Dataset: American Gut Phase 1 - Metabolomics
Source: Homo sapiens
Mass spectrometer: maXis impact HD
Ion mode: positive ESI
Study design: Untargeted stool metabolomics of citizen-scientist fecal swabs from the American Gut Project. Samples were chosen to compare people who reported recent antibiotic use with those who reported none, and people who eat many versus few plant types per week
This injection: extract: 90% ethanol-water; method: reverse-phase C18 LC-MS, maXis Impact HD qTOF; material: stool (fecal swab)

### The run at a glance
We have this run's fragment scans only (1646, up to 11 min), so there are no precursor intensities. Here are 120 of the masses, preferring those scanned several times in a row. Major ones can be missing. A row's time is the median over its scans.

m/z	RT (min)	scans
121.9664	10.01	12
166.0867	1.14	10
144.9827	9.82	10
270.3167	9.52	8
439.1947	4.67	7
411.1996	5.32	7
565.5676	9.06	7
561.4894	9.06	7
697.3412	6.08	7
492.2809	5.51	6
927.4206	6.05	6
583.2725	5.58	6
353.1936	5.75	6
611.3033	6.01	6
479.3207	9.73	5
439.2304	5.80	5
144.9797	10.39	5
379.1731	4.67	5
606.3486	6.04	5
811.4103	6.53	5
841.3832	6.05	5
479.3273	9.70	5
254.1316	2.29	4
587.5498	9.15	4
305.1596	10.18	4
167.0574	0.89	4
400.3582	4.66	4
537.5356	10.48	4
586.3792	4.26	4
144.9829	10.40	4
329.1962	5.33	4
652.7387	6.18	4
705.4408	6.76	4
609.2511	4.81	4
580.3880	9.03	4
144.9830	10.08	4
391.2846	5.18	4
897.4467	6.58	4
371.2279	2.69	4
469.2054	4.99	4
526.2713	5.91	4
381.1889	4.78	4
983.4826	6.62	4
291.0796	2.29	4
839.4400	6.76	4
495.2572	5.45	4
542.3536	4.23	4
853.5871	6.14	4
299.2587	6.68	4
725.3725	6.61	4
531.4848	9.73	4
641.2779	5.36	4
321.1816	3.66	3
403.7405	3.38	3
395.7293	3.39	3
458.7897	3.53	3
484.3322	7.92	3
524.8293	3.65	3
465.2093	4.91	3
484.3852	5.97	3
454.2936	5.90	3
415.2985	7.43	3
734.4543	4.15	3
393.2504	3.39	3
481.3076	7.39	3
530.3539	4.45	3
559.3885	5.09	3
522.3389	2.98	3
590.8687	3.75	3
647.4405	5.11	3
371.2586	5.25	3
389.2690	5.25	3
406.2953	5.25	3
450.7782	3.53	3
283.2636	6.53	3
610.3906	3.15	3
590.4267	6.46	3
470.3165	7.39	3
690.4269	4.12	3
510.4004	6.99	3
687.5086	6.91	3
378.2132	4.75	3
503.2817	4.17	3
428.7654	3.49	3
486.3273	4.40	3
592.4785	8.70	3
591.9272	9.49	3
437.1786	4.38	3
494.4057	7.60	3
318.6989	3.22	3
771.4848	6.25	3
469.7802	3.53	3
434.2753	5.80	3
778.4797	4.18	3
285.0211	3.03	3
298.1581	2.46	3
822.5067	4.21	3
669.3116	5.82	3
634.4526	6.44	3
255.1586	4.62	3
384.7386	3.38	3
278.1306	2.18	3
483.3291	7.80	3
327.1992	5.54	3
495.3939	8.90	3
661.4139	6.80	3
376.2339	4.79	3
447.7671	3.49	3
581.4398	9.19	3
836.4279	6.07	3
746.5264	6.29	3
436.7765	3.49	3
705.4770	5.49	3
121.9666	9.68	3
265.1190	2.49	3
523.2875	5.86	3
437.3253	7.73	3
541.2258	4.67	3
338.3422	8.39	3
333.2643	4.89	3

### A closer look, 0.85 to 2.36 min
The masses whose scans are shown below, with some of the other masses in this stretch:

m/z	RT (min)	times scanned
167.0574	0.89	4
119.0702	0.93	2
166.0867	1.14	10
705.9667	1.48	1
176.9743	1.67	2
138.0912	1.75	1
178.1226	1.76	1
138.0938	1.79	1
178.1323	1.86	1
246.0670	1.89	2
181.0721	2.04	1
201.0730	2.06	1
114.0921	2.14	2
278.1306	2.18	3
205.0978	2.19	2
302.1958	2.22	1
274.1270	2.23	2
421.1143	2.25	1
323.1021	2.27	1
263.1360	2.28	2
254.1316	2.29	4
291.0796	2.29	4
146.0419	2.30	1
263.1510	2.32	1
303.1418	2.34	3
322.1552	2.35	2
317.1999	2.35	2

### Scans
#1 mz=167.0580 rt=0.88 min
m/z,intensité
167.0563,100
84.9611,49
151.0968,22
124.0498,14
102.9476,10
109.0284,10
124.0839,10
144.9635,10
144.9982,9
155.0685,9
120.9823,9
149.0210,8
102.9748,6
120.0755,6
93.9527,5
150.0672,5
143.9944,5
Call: Fragments with one fitting formula: 109.0284 C6H5O2+. No confident formula. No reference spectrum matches.

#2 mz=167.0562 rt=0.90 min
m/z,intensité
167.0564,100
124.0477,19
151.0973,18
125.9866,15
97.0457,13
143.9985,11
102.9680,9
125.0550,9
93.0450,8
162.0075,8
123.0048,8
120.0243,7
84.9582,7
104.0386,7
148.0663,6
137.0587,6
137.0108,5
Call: Ion formula C6H7N4O2+; adduct and structure open. This scan alone may not settle the call.

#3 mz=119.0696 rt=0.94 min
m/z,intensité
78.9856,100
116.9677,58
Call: Ion formula probably C5H11O3+. This scan alone may not settle the call.

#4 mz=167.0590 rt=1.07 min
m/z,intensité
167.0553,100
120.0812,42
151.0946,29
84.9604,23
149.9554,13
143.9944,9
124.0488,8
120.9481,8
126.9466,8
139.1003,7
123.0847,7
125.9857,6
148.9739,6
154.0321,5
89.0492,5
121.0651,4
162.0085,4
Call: Fragments with one fitting formula: 121.0651 C8H9O+. No confident formula. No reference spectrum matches.

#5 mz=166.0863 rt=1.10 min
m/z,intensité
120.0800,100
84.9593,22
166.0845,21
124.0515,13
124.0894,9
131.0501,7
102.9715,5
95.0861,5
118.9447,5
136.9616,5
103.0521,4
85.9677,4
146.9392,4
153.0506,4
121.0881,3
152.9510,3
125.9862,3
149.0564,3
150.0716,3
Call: Likely Phenylalanine, NC(Cc1ccccc1)C(=O)O (C9H11NO2, [M+H]+).
Candidates for C9H11NO2 [M+H]+, with the chance of each:
- Phenylalanine, NC(Cc1ccccc1)C(=O)O (0.81)
- none of these (0.19)
Peak assignments:
- m/z 95.0861 C7H11+
- m/z 120.0800 C8H10N+ phenylalanine immonium
- m/z 124.0515 C7H8O2+•
- m/z 166.0845 precursor

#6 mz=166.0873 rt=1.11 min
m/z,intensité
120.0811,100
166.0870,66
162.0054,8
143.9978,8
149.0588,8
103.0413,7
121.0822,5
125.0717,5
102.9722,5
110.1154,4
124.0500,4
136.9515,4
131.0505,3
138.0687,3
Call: Likely Phenylalanine, NC(Cc1ccccc1)C(=O)O (C9H11NO2, [M+H]+). This scan alone may not settle the call.
Candidates for C9H11NO2 [M+H]+, with the chance of each:
- Phenylalanine, NC(Cc1ccccc1)C(=O)O (0.90)
- none of these (0.10)
Peak assignments:
- m/z 120.0811 C8H10N+ phenylalanine immonium
- m/z 149.0588 C9H9O2+
- m/z 166.0870 precursor

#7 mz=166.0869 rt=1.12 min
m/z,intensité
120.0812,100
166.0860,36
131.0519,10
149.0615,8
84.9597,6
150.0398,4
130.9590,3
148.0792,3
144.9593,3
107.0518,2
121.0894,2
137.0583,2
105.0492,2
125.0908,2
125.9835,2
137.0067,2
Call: Likely Phenylalanine, NC(Cc1ccccc1)C(=O)O (C9H11NO2, [M+H]+). This scan alone may not settle the call.
Candidates for C9H11NO2 [M+H]+, with the chance of each:
- Phenylalanine, NC(Cc1ccccc1)C(=O)O (0.77)
- none of these (0.23)
Peak assignments:
- m/z 120.0812 C8H10N+ phenylalanine immonium
- m/z 166.0860 precursor

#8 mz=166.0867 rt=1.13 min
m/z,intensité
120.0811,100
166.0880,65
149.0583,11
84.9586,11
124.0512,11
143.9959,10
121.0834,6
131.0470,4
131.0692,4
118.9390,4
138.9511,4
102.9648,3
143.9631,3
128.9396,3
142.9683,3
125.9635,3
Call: Neutral losses: CH2O2 to 120.0811. Fragments with one fitting formula: 120.0811 C8H10N+. Commonly read as 120.0811 (phenylalanine immonium), though other structures fit. Ranked ion formulas (unconfirmed): C9H12NO2+ 0.80. Top candidate: [M+H]+ of C9H11NO2. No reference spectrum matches.

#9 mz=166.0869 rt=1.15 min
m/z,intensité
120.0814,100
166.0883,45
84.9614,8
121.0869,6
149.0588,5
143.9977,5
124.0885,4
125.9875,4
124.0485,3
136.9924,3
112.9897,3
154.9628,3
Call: Likely formula C9H11NO2 ([M+H]+, ion C9H12NO2+). This scan alone may not settle the call.
Candidates for C9H8O2 [M+NH4]+, with the chance of each:
- Cinnamic acid, O=C(O)C=Cc1ccccc1 (0.10)
- none of these (0.90)
Peak assignments:
- m/z 120.0814 C8H10N+
- m/z 149.0588 C9H9O2+

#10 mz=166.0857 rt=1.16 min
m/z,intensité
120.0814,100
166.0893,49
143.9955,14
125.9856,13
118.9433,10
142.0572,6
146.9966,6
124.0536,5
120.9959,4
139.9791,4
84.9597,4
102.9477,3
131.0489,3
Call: Likely formula C9H11NO2 ([M+H]+, ion C9H12NO2+). This scan alone may not settle the call.
Candidates for C9H8O2 [M+NH4]+, with the chance of each:
- Cinnamic acid, O=C(O)C=Cc1ccccc1 (0.10)
- none of these (0.90)
Peak assignments:
- m/z 120.0814 C8H10N+

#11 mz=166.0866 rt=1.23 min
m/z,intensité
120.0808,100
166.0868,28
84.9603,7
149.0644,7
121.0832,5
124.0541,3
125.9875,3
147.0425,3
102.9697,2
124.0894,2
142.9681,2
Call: Likely formula C9H11NO2 ([M+H]+, ion C9H12NO2+). This scan alone may not settle the call.
Candidates for C9H8O2 [M+NH4]+, with the chance of each:
- Cinnamic acid, O=C(O)C=Cc1ccccc1 (0.10)
- none of these (0.90)
Peak assignments:
- m/z 120.0808 C8H10N+
- m/z 166.0868 precursor

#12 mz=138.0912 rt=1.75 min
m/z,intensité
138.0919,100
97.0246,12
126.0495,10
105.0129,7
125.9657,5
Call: Ion formula C8H12NO+; adduct and structure open.

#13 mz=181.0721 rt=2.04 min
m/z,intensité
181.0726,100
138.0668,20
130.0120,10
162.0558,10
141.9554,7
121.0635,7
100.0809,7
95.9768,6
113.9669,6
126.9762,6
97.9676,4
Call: Tentatively Theobromine, Cn1cnc2c1c(=O)[nH]c(=O)n2C (C7H8N4O2, [M+H]+).

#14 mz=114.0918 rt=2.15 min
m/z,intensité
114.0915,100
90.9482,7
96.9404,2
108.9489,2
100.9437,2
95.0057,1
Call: Ion formula probably C6H12NO+.

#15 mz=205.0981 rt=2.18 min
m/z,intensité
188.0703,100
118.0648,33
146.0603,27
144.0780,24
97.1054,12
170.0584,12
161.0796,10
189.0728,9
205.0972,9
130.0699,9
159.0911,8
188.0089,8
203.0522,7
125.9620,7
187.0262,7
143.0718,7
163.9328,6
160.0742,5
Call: Likely Tryptophan, NC(Cc1c[nH]c2ccccc12)C(=O)O (C11H12N2O2, [M+H]+). Likely class: Indoles and derivatives. This scan alone may not settle the call.
Candidates for C11H12N2O2 [M+H]+, with the chance of each:
- Tryptophan, NC(Cc1c[nH]c2ccccc12)C(=O)O (0.86)
- none of these (0.14)
Peak assignments:
- m/z 118.0648 C8H8N+ (piece *c1c[nH]c2ccccc12)
- m/z 146.0603 C9H8NO+
- m/z 159.0911 C10H11N2+ tryptophan immonium
- m/z 188.0703 C11H10NO2+
- m/z 205.0972 precursor

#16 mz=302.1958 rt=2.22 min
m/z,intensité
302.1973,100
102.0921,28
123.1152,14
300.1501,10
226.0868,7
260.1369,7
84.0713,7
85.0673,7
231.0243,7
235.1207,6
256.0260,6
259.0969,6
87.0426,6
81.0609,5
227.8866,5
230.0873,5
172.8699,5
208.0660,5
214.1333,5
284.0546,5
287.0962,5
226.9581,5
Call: Ion formula C15H28NO5+; adduct and structure open. This scan alone may not settle the call.

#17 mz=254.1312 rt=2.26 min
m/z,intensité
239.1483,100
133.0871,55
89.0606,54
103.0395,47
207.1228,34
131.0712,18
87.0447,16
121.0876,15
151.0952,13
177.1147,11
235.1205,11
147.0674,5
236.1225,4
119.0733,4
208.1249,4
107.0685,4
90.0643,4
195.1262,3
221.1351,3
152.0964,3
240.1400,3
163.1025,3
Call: No confident formula. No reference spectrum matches.

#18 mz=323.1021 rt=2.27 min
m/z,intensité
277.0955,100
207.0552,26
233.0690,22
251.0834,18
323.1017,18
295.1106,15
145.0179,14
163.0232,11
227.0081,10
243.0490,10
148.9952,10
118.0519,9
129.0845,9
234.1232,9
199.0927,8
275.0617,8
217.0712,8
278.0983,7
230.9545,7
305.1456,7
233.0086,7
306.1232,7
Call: Ion formula probably C16H16N2NaO4+. This scan alone may not settle the call.
Candidates for C16H16N2O4 [M+Na]+, with the chance of each:
- Phenmedipham, COC(=O)Nc1cccc(OC(=O)Nc2cccc(C)c2)c1 (0.12)
- none of these (0.88)
Peak assignments:
- m/z 148.9952 C4H2N2NaO3+
- m/z 163.0232 C6H6NNaO3+•
- m/z 207.0552 C13H7N2O+
- m/z 233.0690 C13H10N2NaO+
- m/z 277.0955 C15H14N2NaO2+
- m/z 323.1017 precursor

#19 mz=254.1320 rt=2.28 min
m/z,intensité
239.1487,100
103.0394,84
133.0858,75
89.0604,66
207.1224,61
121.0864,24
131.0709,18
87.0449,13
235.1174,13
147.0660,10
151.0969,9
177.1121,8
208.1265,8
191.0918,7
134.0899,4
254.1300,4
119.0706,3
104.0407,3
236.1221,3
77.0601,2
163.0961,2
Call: No confident formula. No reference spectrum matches.

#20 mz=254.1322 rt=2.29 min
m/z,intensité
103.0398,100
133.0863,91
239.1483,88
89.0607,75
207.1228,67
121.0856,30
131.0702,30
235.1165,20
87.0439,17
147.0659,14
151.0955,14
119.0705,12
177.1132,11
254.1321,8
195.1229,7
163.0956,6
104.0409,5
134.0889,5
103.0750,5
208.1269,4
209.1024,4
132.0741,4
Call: Reads as magnesium adduct ion (MgC8H21N3O3Na+).

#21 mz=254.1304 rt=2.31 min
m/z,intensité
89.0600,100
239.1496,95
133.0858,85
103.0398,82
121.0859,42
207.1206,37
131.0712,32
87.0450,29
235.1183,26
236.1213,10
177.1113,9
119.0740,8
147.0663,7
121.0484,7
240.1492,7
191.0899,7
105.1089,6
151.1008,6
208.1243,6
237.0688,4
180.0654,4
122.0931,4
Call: No confident formula. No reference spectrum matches.

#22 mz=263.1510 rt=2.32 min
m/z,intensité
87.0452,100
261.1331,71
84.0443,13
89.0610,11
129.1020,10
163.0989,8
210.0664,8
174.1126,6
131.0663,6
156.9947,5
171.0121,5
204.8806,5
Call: Fragments with one fitting formula: 84.0443 C4H6NO+. No confident formula. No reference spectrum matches.

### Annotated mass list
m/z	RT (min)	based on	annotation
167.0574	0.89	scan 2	probably C6H7N4O2+
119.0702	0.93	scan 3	tentatively C5H11O3+
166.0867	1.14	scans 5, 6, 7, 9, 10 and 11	likely Phenylalanine, C9H11NO2 [M+H]+
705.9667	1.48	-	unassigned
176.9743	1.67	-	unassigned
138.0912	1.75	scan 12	probably C8H12NO+
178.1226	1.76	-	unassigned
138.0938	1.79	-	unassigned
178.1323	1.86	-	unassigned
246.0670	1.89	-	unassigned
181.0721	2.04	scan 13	tentatively Theobromine, C7H8N4O2 [M+H]+
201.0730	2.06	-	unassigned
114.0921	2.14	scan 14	tentatively C6H12NO+
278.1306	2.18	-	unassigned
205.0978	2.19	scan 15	likely Tryptophan, C11H12N2O2 [M+H]+
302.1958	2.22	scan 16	probably C15H28NO5+
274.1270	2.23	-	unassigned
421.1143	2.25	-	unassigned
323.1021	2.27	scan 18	tentatively C16H16N2NaO4+
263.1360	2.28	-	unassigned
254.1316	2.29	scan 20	probably a magnesium adduct ion, in a PEG-type series, so probably a contaminant
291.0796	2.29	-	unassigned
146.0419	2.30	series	likely a PEG-type polymer or detergent, in a series 44.026 Da apart in neutral mass
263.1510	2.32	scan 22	unassigned
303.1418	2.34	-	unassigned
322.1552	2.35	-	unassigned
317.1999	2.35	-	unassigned